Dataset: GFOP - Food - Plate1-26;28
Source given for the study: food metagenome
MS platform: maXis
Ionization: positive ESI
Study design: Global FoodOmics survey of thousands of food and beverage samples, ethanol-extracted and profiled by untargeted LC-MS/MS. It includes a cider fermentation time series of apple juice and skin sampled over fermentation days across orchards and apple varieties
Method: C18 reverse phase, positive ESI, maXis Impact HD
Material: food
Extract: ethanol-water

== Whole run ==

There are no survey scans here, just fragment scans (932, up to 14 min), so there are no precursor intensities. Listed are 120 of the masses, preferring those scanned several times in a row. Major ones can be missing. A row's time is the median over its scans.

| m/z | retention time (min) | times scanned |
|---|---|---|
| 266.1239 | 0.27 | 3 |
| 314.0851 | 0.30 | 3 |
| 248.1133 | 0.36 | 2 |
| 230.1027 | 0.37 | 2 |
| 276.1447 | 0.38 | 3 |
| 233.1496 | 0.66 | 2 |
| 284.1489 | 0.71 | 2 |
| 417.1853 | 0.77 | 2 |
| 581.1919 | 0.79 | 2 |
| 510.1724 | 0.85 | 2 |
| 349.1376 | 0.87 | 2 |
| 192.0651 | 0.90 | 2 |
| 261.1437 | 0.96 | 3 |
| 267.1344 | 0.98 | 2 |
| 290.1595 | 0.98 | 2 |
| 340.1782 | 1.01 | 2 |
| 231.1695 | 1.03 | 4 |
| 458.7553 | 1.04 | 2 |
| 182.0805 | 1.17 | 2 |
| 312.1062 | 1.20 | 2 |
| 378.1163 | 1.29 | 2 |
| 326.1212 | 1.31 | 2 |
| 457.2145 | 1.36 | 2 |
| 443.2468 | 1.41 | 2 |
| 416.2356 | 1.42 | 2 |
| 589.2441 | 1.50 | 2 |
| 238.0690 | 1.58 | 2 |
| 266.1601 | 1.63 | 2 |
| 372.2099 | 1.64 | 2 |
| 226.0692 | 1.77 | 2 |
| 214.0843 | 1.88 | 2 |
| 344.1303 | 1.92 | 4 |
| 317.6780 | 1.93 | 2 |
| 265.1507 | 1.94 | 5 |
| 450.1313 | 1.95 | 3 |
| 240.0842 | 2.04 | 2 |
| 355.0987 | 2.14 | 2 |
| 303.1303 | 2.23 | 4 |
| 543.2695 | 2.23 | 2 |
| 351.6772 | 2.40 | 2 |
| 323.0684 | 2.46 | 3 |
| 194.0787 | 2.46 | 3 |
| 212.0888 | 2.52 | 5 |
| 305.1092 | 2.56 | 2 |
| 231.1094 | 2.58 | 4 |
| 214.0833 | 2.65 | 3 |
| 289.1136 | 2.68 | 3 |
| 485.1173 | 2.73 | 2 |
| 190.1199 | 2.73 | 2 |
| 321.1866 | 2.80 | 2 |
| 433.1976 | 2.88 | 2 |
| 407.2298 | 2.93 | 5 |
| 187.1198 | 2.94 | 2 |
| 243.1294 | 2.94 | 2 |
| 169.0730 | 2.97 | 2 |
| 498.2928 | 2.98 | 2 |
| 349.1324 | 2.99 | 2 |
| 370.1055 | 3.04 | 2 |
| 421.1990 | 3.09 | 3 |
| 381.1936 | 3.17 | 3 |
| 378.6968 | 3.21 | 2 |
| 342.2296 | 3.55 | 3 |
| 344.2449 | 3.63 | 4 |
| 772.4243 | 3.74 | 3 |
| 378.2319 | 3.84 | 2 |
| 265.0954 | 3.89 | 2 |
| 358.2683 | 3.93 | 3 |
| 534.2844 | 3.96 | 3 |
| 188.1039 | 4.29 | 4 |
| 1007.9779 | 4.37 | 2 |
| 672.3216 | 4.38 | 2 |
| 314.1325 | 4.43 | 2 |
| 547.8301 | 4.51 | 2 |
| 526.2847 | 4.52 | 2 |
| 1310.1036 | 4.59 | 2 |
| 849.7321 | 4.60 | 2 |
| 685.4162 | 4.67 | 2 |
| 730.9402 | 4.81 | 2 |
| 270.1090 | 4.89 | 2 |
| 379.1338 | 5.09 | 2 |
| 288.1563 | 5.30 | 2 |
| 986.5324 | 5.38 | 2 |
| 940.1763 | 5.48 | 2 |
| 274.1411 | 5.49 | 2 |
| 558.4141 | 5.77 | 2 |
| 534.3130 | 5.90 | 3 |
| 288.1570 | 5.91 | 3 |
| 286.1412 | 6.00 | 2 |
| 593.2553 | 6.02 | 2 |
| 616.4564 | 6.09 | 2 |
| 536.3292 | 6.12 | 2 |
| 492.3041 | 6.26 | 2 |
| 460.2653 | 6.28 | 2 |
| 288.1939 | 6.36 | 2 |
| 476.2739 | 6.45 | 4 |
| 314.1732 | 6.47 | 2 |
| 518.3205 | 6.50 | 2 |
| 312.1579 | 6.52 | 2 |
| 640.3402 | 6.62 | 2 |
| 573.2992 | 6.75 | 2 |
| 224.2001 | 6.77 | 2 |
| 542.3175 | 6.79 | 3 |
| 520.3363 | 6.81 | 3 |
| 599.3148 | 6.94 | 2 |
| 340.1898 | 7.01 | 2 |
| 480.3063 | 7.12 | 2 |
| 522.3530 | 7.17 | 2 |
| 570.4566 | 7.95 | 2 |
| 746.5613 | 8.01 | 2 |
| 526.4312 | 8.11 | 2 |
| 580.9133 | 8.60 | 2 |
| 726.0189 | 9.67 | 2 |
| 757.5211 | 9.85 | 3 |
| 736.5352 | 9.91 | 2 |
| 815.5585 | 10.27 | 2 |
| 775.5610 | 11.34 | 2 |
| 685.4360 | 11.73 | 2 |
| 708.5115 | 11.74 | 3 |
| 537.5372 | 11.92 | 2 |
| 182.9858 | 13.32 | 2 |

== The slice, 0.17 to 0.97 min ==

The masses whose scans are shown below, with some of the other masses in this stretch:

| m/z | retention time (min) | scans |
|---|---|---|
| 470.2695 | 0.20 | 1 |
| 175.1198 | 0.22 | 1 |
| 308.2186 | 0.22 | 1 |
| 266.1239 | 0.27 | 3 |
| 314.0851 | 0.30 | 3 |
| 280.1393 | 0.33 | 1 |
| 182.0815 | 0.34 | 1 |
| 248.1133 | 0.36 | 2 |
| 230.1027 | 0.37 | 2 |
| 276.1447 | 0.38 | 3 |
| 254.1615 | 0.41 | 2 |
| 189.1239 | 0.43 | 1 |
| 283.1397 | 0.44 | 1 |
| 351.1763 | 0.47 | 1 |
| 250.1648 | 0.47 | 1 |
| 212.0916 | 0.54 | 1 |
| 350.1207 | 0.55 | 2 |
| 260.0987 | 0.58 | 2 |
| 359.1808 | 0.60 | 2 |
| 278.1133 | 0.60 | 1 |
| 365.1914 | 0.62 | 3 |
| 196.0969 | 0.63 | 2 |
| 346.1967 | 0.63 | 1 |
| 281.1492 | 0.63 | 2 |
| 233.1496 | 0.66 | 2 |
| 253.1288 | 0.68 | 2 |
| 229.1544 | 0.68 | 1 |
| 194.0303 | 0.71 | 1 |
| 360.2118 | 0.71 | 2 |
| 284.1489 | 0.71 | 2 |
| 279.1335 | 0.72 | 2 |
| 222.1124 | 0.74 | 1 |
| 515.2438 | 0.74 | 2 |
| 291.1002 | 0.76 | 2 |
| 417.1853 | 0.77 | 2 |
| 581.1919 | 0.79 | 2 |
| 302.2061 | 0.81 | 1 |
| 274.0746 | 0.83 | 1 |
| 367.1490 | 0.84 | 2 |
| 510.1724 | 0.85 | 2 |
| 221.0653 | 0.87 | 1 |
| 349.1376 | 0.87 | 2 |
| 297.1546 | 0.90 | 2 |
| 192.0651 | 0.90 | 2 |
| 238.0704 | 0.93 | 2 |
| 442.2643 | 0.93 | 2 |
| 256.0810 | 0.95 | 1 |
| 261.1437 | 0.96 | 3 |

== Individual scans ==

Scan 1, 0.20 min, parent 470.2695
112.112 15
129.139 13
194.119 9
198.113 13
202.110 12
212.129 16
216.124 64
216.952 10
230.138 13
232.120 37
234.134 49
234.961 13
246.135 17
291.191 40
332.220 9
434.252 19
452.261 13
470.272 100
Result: Ion formula probably C19H40N3O10+. This scan alone may not settle the call. Estimated probability 0.72.
Assigned peaks:
- m/z 470.272 C19H40N3O10+ (precursor)
- m/z 452.261 C19H38N3O9+
- m/z 434.252 C19H36N3O8+
- m/z 332.220 C15H30N3O5+
- m/z 291.191 C13H27N2O5+
- m/z 234.134 C10H20NO5+
- m/z 230.138 C11H20NO4+
- m/z 216.124 C10H18NO4+
- m/z 212.129 C11H18NO3+
- m/z 198.113 C10H16NO3+
- m/z 194.119 C11H16NO2+
- m/z 129.139 C7H17N2+
- m/z 112.112 C7H14N+
Candidates for C19H39N3O10 [M+H]+, with the chance of each:
- O=C(CNCCCCNCCCNCC(=O)C(O)C(O)C(O)CO)C(O)C(O)C(O)CO, p=0.32
- other, p=0.68

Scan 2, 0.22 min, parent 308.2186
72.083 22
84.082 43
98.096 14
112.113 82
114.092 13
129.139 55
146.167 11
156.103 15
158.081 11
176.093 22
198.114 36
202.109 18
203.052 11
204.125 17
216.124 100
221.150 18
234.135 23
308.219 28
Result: Likely formula C13H29N3O5 ([M+H]+, ion C13H30N3O5+). Estimated probability 0.78.
Assigned peaks:
- m/z 308.219 C13H30N3O5+ (precursor)
- m/z 234.135 C10H20NO5+
- m/z 221.150 C9H21N2O4+
- m/z 216.124 C10H18NO4+
- m/z 198.114 C10H16NO3+
- m/z 176.093 C7H14NO4+
- m/z 158.081 C7H12NO3+
- m/z 156.103 C8H14NO2+
- m/z 146.167 C7H20N3+
- m/z 129.139 C7H17N2+
- m/z 114.092 C6H12NO+
- m/z 112.113 C7H14N+
- m/z 98.096 C6H12N+
- m/z 84.082 C5H10N+
Candidates for C13H29N3O5 [M+H]+, with the chance of each:
- NCCCNCCCCNCC(=O)C(O)C(O)C(O)CO (in silico), p=0.17
- other, p=0.83

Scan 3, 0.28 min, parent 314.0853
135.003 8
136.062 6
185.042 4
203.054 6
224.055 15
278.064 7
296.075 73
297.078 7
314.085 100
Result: [M+Na]+ of C11H17NO8; a weak lead is N-Fructosyl pyroglutamate, O=C(O)C1CCC(=O)N1CC1(O)OC(CO)C(O)C1O or something close to it. Estimated probability 0.52.
Assigned peaks:
- m/z 314.085 C11H17NNaO8+ (precursor)
- m/z 296.075 C11H15NNaO7+
- m/z 185.042 C6H10NaO5+
Candidates for C11H17NO8 [M+Na]+, with the chance of each:
- N-Fructosyl pyroglutamate, O=C(O)C1CCC(=O)N1CC1(O)OC(CO)C(O)C1O, p=0.17
- O=C(O)C1CCC(=O)N1CC1(O)OCC(O)C(O)C1O, p=0.09
- other, p=0.74

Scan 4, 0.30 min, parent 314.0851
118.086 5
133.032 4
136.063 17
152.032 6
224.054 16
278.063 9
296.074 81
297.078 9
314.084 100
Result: [M+Na]+ of C11H17NO8; a weak lead is N-Fructosyl pyroglutamate, O=C(O)C1CCC(=O)N1CC1(O)OC(CO)C(O)C1O or something close to it. Estimated probability 0.52.
Assigned peaks:
- m/z 314.084 C11H17NNaO8+ (precursor)
- m/z 296.074 C11H15NNaO7+
- m/z 152.032 C5H7NNaO3+
- m/z 118.086 C5H12NO2+
Candidates for C11H17NO8 [M+Na]+, with the chance of each:
- N-Fructosyl pyroglutamate, O=C(O)C1CCC(=O)N1CC1(O)OC(CO)C(O)C1O, p=0.17
- O=C(O)C1CCC(=O)N1CC1(O)OCC(O)C(O)C1O, p=0.09
- other, p=0.74

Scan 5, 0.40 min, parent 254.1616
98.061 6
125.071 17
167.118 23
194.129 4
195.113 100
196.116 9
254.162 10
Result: [M+H]+ of C11H19N5O2; a weak lead is Verpacamide A, NC(N)=NCCCC1NC(=O)C2CCCN2C1=O or something close to it. Estimated probability 0.59. Class: Carboxylic acids and derivatives.
Assigned peaks:
- m/z 254.162 C11H20N5O2+ (precursor)
- m/z 195.113 C10H15N2O2+
- m/z 194.129 C10H16N3O+
- m/z 167.118 C9H15N2O+
- m/z 125.071 C6H9N2O+
- m/z 98.061 C5H8NO+

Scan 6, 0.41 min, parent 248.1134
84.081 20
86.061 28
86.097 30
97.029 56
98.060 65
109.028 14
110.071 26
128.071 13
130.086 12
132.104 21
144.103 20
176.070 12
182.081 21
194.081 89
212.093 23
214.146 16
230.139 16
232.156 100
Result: Ion formula probably C10H18NO6+. This ion alone may not settle the call. Estimated probability 0.86.
Assigned peaks:
- m/z 212.093 C10H14NO4+
- m/z 194.081 C10H12NO3+
- m/z 182.081 C9H12NO3+
- m/z 176.070 C10H10NO2+
- m/z 144.103 C7H14NO2+
- m/z 130.086 C6H12NO2+
- m/z 128.071 C6H10NO2+
- m/z 109.028 C6H5O2+
- m/z 98.060 C5H8NO+
- m/z 97.029 C5H5O2+
- m/z 86.097 C5H12N+
- m/z 86.061 C4H8NO+
- m/z 84.081 C5H10N+

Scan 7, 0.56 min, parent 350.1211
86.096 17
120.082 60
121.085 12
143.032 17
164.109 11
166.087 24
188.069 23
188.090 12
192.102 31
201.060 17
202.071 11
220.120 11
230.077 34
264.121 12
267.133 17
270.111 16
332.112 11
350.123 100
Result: Likely formula C15H21NO7 ([M+Na]+, ion C15H21NNaO7+). Estimated probability 0.91. Class: Carboxylic acids and derivatives. This scan alone may not settle the call.
Assigned peaks:
- m/z 350.123 C15H21NNaO7+ (precursor)
- m/z 332.112 C15H19NNaO6+
- m/z 270.111 C14H17NNaO3+
- m/z 264.121 C12H19NNaO4+
- m/z 230.077 C11H13NNaO3+
- m/z 220.120 C9H18NO5+
- m/z 202.071 C8H12NO5+
- m/z 192.102 C11H14NO2+
- m/z 166.087 C9H12NO2+
- m/z 120.082 C8H10N+
- m/z 86.096 C5H12N+

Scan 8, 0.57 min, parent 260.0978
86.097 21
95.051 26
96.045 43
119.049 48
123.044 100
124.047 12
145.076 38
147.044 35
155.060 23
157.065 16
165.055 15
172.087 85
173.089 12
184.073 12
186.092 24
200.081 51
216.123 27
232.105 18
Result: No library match. No confident formula. Mass differences fit CO to 232.105. Small ions: 95.051 C6H7O+, 86.097 C5H12N+.

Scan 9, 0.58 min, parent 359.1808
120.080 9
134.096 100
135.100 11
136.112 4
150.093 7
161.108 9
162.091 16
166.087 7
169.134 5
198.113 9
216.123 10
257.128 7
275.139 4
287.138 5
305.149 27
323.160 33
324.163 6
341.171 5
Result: Likely formula C16H26N2O7 ([M+H]+, ion C16H27N2O7+). Estimated probability 0.82.
Assigned peaks:
- m/z 341.171 C16H25N2O6+
- m/z 323.160 C16H23N2O5+
- m/z 305.149 C16H21N2O4+
- m/z 287.138 C16H19N2O3+
- m/z 275.139 C15H19N2O3+
- m/z 257.128 C15H17N2O2+
- m/z 216.123 C10H18NO4+
- m/z 198.113 C10H16NO3+
- m/z 169.134 C9H17N2O+
- m/z 166.087 C9H12NO2+
- m/z 162.091 C10H12NO+
- m/z 161.108 C10H13N2+
- m/z 136.112 C9H14N+
- m/z 134.096 C9H12N+
- m/z 120.080 C8H10N+
Candidates for C16H26N2O7 [M+H]+, with the chance of each:
- O=Cc1ccc(CO)n1CCCCNCC(=O)C(O)C(O)C(O)CO (in silico), p=0.15
- other, p=0.85

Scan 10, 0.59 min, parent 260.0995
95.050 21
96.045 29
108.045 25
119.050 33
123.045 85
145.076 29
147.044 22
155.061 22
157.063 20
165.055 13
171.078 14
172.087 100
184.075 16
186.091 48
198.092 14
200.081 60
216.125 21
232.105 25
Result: Ion formula probably C13H14N3O3+. This ion alone may not settle the call. Estimated probability 0.51.
Assigned peaks:
- m/z 232.105 C12H14N3O2+
- m/z 200.081 C11H10N3O+
- m/z 186.091 C12H12NO+
- m/z 184.075 C12H10NO+
- m/z 172.087 C10H10N3+
- m/z 165.055 C9H9O3+
- m/z 155.061 C10H7N2+
- m/z 147.044 C9H7O2+
- m/z 145.076 C9H9N2+
- m/z 123.045 C7H7O2+
- m/z 119.050 C8H7O+
- m/z 108.045 C6H6NO+
- m/z 96.045 C5H6NO+
- m/z 95.050 C6H7O+

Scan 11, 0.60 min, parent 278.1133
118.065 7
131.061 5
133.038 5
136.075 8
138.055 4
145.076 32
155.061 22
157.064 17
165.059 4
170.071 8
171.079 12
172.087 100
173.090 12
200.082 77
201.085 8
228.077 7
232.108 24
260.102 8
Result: Likely formula C13H15N3O4 ([M+H]+, ion C13H16N3O4+). Estimated probability 0.77.
Assigned peaks:
- m/z 260.102 C13H14N3O3+
- m/z 232.108 C12H14N3O2+
- m/z 228.077 C12H10N3O2+
- m/z 200.082 C11H10N3O+
- m/z 172.087 C10H10N3+
- m/z 170.071 C10H8N3+
- m/z 157.064 C11H9O+
- m/z 155.061 C10H7N2+
- m/z 145.076 C9H9N2+
- m/z 138.055 C7H8NO2+
- m/z 136.075 C8H10NO+
- m/z 133.038 C7H5N2O+
- m/z 131.061 C8H7N2+
- m/z 118.065 C8H8N+

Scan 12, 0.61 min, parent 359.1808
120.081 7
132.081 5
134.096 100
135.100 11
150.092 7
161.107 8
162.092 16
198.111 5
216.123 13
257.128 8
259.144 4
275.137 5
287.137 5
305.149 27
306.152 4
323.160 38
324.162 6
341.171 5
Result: Likely formula C16H26N2O7 ([M+H]+, ion C16H27N2O7+). Estimated probability 0.82.
Assigned peaks:
- m/z 341.171 C16H25N2O6+
- m/z 323.160 C16H23N2O5+
- m/z 305.149 C16H21N2O4+
- m/z 287.137 C16H19N2O3+
- m/z 275.137 C15H19N2O3+
- m/z 259.144 C15H19N2O2+
- m/z 257.128 C15H17N2O2+
- m/z 216.123 C10H18NO4+
- m/z 198.111 C10H16NO3+
- m/z 162.092 C10H12NO+
- m/z 161.107 C10H13N2+
- m/z 150.092 C9H12NO+
- m/z 134.096 C9H12N+
- m/z 132.081 C9H10N+
- m/z 120.081 C8H10N+
Candidates for C16H26N2O7 [M+H]+, with the chance of each:
- O=Cc1ccc(CO)n1CCCCNCC(=O)C(O)C(O)C(O)CO (in silico), p=0.15
- other, p=0.85

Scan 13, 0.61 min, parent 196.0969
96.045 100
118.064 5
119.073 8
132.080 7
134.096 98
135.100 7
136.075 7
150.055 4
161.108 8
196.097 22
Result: Ion formula probably C10H14NO3+. Estimated probability 0.52.
Assigned peaks:
- m/z 196.097 C10H14NO3+ (precursor)
- m/z 150.055 C8H8NO2+
- m/z 136.075 C8H10NO+
- m/z 134.096 C9H12N+
- m/z 132.080 C9H10N+
- m/z 118.064 C8H8N+
- m/z 96.045 C5H6NO+

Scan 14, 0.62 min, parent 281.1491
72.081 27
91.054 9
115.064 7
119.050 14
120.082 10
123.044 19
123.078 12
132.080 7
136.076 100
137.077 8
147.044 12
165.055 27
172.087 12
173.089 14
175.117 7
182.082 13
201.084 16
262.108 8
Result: Likely formula C14H20N2O4 ([M+H]+, ion C14H21N2O4+). Estimated probability 0.91. Class: Carboxylic acids and derivatives.
Assigned peaks:
- m/z 182.082 C9H12NO3+
- m/z 165.055 C9H9O3+
- m/z 147.044 C9H7O2+
- m/z 136.076 C8H10NO+
- m/z 132.080 C9H10N+
- m/z 123.078 C3H11N2O3+
- m/z 123.044 C7H7O2+
- m/z 120.082 C8H10N+
- m/z 119.050 C8H7O+
- m/z 91.054 C7H7+
- m/z 72.081 C4H10N+

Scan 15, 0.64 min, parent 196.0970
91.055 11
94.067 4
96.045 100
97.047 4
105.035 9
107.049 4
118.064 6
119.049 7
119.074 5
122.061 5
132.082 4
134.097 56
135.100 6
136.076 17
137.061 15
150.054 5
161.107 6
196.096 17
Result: Likely formula C10H13NO3 ([M+H]+, ion C10H14NO3+). Estimated probability 0.74.
Assigned peaks:
- m/z 196.096 C10H14NO3+ (precursor)
- m/z 150.054 C8H8NO2+
- m/z 137.061 C8H9O2+
- m/z 136.076 C8H10NO+
- m/z 134.097 C9H12N+
- m/z 132.082 C9H10N+
- m/z 122.061 C7H8NO+
- m/z 119.049 C8H7O+
- m/z 118.064 C8H8N+
- m/z 107.049 C7H7O+
- m/z 105.035 C7H5O+
- m/z 96.045 C5H6NO+
- m/z 94.067 C6H8N+
- m/z 91.055 C7H7+

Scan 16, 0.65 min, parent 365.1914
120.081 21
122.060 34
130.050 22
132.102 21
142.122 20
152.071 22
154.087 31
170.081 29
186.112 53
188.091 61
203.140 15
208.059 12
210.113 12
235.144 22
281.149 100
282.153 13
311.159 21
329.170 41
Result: Likely formula C15H28N2O8 ([M+H]+, ion C15H29N2O8+). Estimated probability 0.88. Class: Carboxylic acids and derivatives.
Assigned peaks:
- m/z 329.170 C15H25N2O6+
- m/z 311.159 C15H23N2O5+
- m/z 281.149 C14H21N2O4+
- m/z 235.144 C13H19N2O2+
- m/z 203.140 C9H19N2O3+
- m/z 188.091 C8H14NO4+
- m/z 186.112 C9H16NO3+
- m/z 170.081 C8H12NO3+
- m/z 154.087 C8H12NO2+
- m/z 152.071 C8H10NO2+
- m/z 142.122 C8H16NO+
- m/z 132.102 C6H14NO2+
- m/z 130.050 C5H8NO3+
- m/z 122.060 C7H8NO+
- m/z 120.081 C8H10N+
Candidates for C15H28N2O8 [M+H]+, with the chance of each:
- CC(C)CC(NC(=O)C(C)NCC(=O)C(O)C(O)C(O)CO)C(=O)O (in silico), p=0.08
- CC(C)CC(NC(=O)C(C)NC(C=O)C(O)C(O)C(O)CO)C(=O)O (in silico), p=0.04
- other, p=0.88

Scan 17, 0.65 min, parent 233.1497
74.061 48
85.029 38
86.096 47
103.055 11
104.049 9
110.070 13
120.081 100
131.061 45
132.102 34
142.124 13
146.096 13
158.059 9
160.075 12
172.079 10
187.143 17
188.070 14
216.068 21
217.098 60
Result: [M+H]+ of C10H20N2O4; a weak lead is Threonylleucine, CC(C)CC(NC(=O)C(N)C(C)O)C(=O)O or something close to it. Estimated probability 0.57. Class: Carboxylic acids and derivatives. This scan alone may not settle the call.
Assigned peaks:
- m/z 187.143 C9H19N2O2+
- m/z 132.102 C6H14NO2+
- m/z 131.061 C8H7N2+
- m/z 120.081 C8H10N+
- m/z 104.049 C7H6N+
- m/z 103.055 C8H7+
- m/z 86.096 C5H12N+
- m/z 85.029 C4H5O2+
- m/z 74.061 C3H8NO+
Candidates for C10H20N2O4 [M+H]+, with the chance of each:
- Threonylleucine, CC(C)CC(NC(=O)C(N)C(C)O)C(=O)O, p=0.41
- Thr-Ile, CCC(C)C(NC(=O)C(N)C(C)O)C(=O)O, p=0.05
- other, p=0.54

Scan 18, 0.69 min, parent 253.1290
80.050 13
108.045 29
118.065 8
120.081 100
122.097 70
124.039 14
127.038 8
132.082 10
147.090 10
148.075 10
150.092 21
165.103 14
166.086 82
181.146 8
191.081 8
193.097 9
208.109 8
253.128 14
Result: Likely formula C11H16N4O3 ([M+H]+, ion C11H17N4O3+). Estimated probability 0.83.
Assigned peaks:
- m/z 253.128 C11H17N4O3+ (precursor)
- m/z 208.109 C10H14N3O2+
- m/z 193.097 C10H13N2O2+
- m/z 191.081 C10H11N2O2+
- m/z 181.146 C9H17N4+
- m/z 166.086 C9H12NO2+
- m/z 165.103 C9H13N2O+
- m/z 150.092 C9H12NO+
- m/z 148.075 C9H10NO+
- m/z 147.090 C9H11N2+
- m/z 132.082 C9H10N+
- m/z 127.038 C6H7O3+
- m/z 124.039 C6H6NO2+
- m/z 122.097 C8H12N+
- m/z 120.081 C8H10N+
- m/z 118.065 C8H8N+
- m/z 108.045 C6H6NO+
- m/z 80.050 C5H6N+

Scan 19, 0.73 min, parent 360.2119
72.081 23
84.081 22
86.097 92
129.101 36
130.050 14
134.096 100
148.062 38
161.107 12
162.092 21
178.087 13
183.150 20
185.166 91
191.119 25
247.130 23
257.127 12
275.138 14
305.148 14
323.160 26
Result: [M+H]+ of C16H29N3O6; a weak lead is Leu-Val-Glu, CC(C)CC(N)C(=O)NC(C(=O)NC(CCC(=O)O)C(=O)O)C(C)C or something close to it. This scan alone may not settle the call. Estimated probability 0.51.
Assigned peaks:
- m/z 275.138 C15H19N2O3+
- m/z 257.127 C15H17N2O2+
- m/z 191.119 C11H15N2O+
- m/z 185.166 C10H21N2O+
- m/z 183.150 C10H19N2O+
- m/z 178.087 C10H12NO2+
- m/z 162.092 C10H12NO+
- m/z 161.107 C10H13N2+
- m/z 134.096 C9H12N+
- m/z 130.050 C5H8NO3+
- m/z 129.101 C6H13N2O+
- m/z 86.097 C5H12N+
- m/z 84.081 C5H10N+
- m/z 72.081 C4H10N+
Candidates for C16H29N3O6 [M+H]+, with the chance of each:
- Leu-Val-Glu, CC(C)CC(N)C(=O)NC(C(=O)NC(CCC(=O)O)C(=O)O)C(C)C, p=0.26
- Ile-Val-Glu, CCC(C)C(N)C(=O)NC(C(=O)NC(CCC(=O)O)C(=O)O)C(C)C, p=0.11
- other, p=0.63

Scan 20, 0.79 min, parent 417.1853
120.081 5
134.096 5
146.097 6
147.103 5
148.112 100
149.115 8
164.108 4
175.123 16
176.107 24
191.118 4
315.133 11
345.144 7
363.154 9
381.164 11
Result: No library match. Candidate ion formulas, none certain: C18H29N2O9+ 0.13. Mass differences fit 2 H2O to 381.164. Small ions: 146.097 C10H12N+.

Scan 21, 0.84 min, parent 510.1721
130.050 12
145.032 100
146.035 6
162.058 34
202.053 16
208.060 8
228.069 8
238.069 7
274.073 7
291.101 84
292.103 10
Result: Likely calcium adduct ion: CaC18H34N2O12+. Estimated probability 0.55.

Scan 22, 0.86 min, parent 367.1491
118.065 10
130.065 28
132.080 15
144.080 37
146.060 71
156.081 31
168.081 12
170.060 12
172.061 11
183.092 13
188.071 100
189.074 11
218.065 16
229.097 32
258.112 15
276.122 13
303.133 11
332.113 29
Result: Level 2: 1-beta-D-Glucopyranosyl-L-tryptophan | C17H22N2O7 | [M+H]+ | NC(Cc1cn(C2OC(CO)C(O)C(O)C2O)c2ccccc12)C(=O)O. Belongs to Nucleosides, nucleotides, and analogues > Nucleoside and nucleotide analogues.
Assigned peaks:
- m/z 332.113 C17H18NO6+
- m/z 303.133 C16H19N2O4+
- m/z 276.122 C15H18NO4+
- m/z 258.112 C15H16NO3+
- m/z 229.097 C13H13N2O2+
- m/z 218.065 C8H12NO6+
- m/z 188.071 C11H10NO2+
- m/z 183.092 C12H11N2+
- m/z 172.061 C7H10NO4+
- m/z 170.060 C11H8NO+
- m/z 168.081 C12H10N+
- m/z 156.081 C11H10N+
- m/z 146.060 C9H8NO+
- m/z 144.080 C10H10N+
- m/z 132.080 C9H10N+
- m/z 130.065 C9H8N+ indolylmethyl (quinolinium)
- m/z 118.065 C8H8N+

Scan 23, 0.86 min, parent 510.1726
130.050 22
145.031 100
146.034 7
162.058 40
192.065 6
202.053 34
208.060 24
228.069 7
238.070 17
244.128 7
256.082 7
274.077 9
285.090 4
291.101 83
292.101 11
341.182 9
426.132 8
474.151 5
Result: Likely calcium adduct ion: CaC18H34N2O12+. Estimated probability 0.55.

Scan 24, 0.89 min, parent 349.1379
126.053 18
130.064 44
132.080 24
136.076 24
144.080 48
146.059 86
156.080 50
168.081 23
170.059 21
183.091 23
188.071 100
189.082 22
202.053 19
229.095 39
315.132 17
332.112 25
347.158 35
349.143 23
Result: Appears at about the same time as scan 22, and together they fit one molecule, C17H22N2O7, as [M+H]+ there and [M+H-H2O]+ here. That would make the ion C17H21N2O6+.
Assigned peaks:
- m/z 349.143 C17H21N2O6+ (precursor)
- m/z 332.112 C17H18NO6+
- m/z 229.095 C13H13N2O2+
- m/z 188.071 C11H10NO2+
- m/z 183.091 C12H11N2+
- m/z 170.059 C11H8NO+
- m/z 168.081 C12H10N+
- m/z 156.080 C11H10N+
- m/z 146.059 C9H8NO+
- m/z 144.080 C10H10N+
- m/z 136.076 C8H10NO+
- m/z 132.080 C9H10N+
- m/z 130.064 C9H8N+
- m/z 126.053 C6H8NO2+

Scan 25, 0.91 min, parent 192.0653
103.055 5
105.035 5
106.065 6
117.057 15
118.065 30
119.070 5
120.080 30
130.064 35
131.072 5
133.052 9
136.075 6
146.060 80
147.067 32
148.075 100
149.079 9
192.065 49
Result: Composition C10H10NO3+; not identified further. Estimated probability 1.00.
Assigned peaks:
- m/z 192.065 C10H10NO3+ (precursor)
- m/z 148.075 C9H10NO+
- m/z 146.060 C9H8NO+
- m/z 136.075 C8H10NO+
- m/z 130.064 C9H8N+
- m/z 120.080 C8H10N+
- m/z 118.065 C8H8N+
- m/z 106.065 C7H8N+
- m/z 105.035 C7H5O+
- m/z 103.055 C8H7+

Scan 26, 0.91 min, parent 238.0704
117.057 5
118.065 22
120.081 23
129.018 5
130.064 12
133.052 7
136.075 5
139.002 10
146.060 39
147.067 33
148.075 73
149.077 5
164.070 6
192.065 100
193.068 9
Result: Composition C11H12NO5+; not identified further. Estimated probability 1.00.
Assigned peaks:
- m/z 192.065 C10H10NO3+
- m/z 164.070 C9H10NO2+
- m/z 148.075 C9H10NO+
- m/z 146.060 C9H8NO+
- m/z 136.075 C8H10NO+
- m/z 130.064 C9H8N+
- m/z 129.018 C5H5O4+
- m/z 120.081 C8H10N+
- m/z 118.065 C8H8N+

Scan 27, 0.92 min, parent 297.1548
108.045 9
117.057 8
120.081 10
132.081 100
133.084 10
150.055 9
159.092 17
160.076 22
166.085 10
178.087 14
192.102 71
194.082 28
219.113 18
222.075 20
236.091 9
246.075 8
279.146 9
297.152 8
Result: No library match. Candidate ion formulas, none certain: C13H21N4O4+ 0.65. Top candidate: [M+H]+ of C13H20N4O4. If C13H21N4O4+: assigned ions: 279.146 C13H19N4O3+, 236.091 C12H14NO4+, 222.075 C11H12NO4+, 219.113 C12H15N2O2+, 194.082 C10H12NO3+, 192.102 C11H14NO2+, 178.087 C10H12NO2+, 160.076 C10H10NO+, 159.092 C10H11N2+, 150.055 C8H8NO2+, 132.081 C9H10N+, 120.081 C8H10N+, 108.045 C6H6NO+.

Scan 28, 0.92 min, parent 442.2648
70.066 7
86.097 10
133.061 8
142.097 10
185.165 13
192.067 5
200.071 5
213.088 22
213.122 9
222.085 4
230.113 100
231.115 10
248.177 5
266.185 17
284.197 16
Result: Likely formula C20H35N5O6 ([M+H]+, ion C20H36N5O6+). This scan alone may not settle the call. Estimated probability 0.74.
Assigned peaks:
- m/z 266.185 C14H24N3O2+
- m/z 248.177 C14H22N3O+
- m/z 230.113 C9H16N3O4+
- m/z 213.122 C10H17N2O3+
- m/z 213.088 C9H13N2O4+
- m/z 200.071 C12H10NO2+
- m/z 192.067 C10H10NO3+
- m/z 185.165 C10H21N2O+
- m/z 142.097 C6H12N3O+
- m/z 133.061 C4H9N2O3+
- m/z 86.097 C5H12N+
- m/z 70.066 C4H8N+
Candidates for C20H35N5O6 [M+H]+, with the chance of each:
- CCC(C)C(N)C(=O)NC(C(=O)N1CCCC1C(=O)NC(CC(N)=O)C(=O)O)C(C)C (in silico), p=0.08
- CC(C)CC(N)C(=O)NC(C(=O)N1CCCC1C(=O)NC(CC(N)=O)C(=O)O)C(C)C (in silico), p=0.04
- other, p=0.88

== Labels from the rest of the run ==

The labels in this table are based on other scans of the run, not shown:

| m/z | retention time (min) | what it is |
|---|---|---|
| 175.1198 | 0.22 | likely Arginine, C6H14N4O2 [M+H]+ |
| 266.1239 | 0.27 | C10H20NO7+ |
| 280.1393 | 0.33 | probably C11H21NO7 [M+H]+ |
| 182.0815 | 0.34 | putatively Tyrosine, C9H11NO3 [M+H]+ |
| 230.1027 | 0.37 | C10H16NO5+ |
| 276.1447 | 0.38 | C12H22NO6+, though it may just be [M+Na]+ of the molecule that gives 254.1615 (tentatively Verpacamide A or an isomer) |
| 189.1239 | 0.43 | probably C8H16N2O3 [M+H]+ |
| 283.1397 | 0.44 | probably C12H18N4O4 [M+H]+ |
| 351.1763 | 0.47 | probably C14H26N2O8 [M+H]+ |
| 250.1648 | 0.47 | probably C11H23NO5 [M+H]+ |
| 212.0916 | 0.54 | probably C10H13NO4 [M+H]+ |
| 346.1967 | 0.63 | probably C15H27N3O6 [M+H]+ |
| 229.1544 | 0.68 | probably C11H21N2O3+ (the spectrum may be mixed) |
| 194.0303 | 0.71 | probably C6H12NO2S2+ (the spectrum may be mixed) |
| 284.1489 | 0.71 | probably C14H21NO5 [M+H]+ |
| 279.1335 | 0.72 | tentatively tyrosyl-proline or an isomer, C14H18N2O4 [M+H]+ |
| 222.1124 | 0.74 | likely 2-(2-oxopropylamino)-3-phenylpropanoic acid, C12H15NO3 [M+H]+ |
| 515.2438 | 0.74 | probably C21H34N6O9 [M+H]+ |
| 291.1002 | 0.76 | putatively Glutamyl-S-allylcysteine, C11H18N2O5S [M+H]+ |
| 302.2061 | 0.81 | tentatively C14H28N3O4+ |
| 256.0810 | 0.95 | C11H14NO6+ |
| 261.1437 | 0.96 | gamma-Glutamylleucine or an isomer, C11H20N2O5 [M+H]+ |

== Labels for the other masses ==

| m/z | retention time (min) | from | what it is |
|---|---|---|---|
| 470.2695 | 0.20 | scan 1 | tentatively C19H40N3O10+ |
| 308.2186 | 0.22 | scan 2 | probably C13H29N3O5 [M+H]+ |
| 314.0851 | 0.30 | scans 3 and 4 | tentatively N-Fructosyl pyroglutamate or an isomer, C11H17NO8 [M+Na]+ |
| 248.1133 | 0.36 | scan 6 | tentatively C10H18NO6+ |
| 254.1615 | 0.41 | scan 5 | tentatively Verpacamide A or an isomer, C11H19N5O2 [M+H]+ |
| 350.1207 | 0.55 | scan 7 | probably C15H21NO7 [M+Na]+ |
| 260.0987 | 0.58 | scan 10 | tentatively C13H14N3O3+ |
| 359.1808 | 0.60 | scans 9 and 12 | probably C16H26N2O7 [M+H]+ |
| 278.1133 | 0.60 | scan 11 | probably C13H15N3O4 [M+H]+ |
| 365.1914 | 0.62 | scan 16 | probably C15H28N2O8 [M+H]+ |
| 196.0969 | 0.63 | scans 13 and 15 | probably C10H13NO3 [M+H]+ |
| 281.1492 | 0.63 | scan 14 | probably C14H20N2O4 [M+H]+ |
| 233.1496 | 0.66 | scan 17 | tentatively Threonylleucine or an isomer, C10H20N2O4 [M+H]+ |
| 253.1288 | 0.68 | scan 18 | probably C11H16N4O3 [M+H]+ |
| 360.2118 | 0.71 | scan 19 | tentatively Leu-Val-Glu or an isomer, C16H29N3O6 [M+H]+ |
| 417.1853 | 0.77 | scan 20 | not assigned |
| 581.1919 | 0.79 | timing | probably [2M+H]+ of the molecule that gives 291.1002 (putatively Glutamyl-S-allylcysteine) |
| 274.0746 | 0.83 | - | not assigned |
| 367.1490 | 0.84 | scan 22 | putatively 1-beta-D-Glucopyranosyl-L-tryptophan, C17H22N2O7 [M+H]+ |
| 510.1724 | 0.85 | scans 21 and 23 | probably a calcium adduct ion |
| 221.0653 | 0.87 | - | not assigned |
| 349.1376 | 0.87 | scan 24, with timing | probably [M+H-H2O]+ of the molecule that gives 367.1490 (putatively 1-beta-D-Glucopyranosyl-L-tryptophan) |
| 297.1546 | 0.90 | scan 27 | not assigned |
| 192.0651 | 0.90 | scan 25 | C10H10NO3+ |
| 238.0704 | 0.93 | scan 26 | C11H12NO5+ |
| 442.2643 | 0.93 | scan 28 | probably C20H35N5O6 [M+H]+ |

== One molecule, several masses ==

- At 0.76 min, 2 masses probably come from one molecule, putatively Glutamyl-S-allylcysteine (C11H18N2O5S): 291.1002 [M+H]+ and 581.1919 [2M+H]+.
- At 0.84 min, 2 masses probably come from one molecule, putatively 1-beta-D-Glucopyranosyl-L-tryptophan (C17H22N2O7): 367.1490 [M+H]+ and 349.1376 [M+H-H2O]+.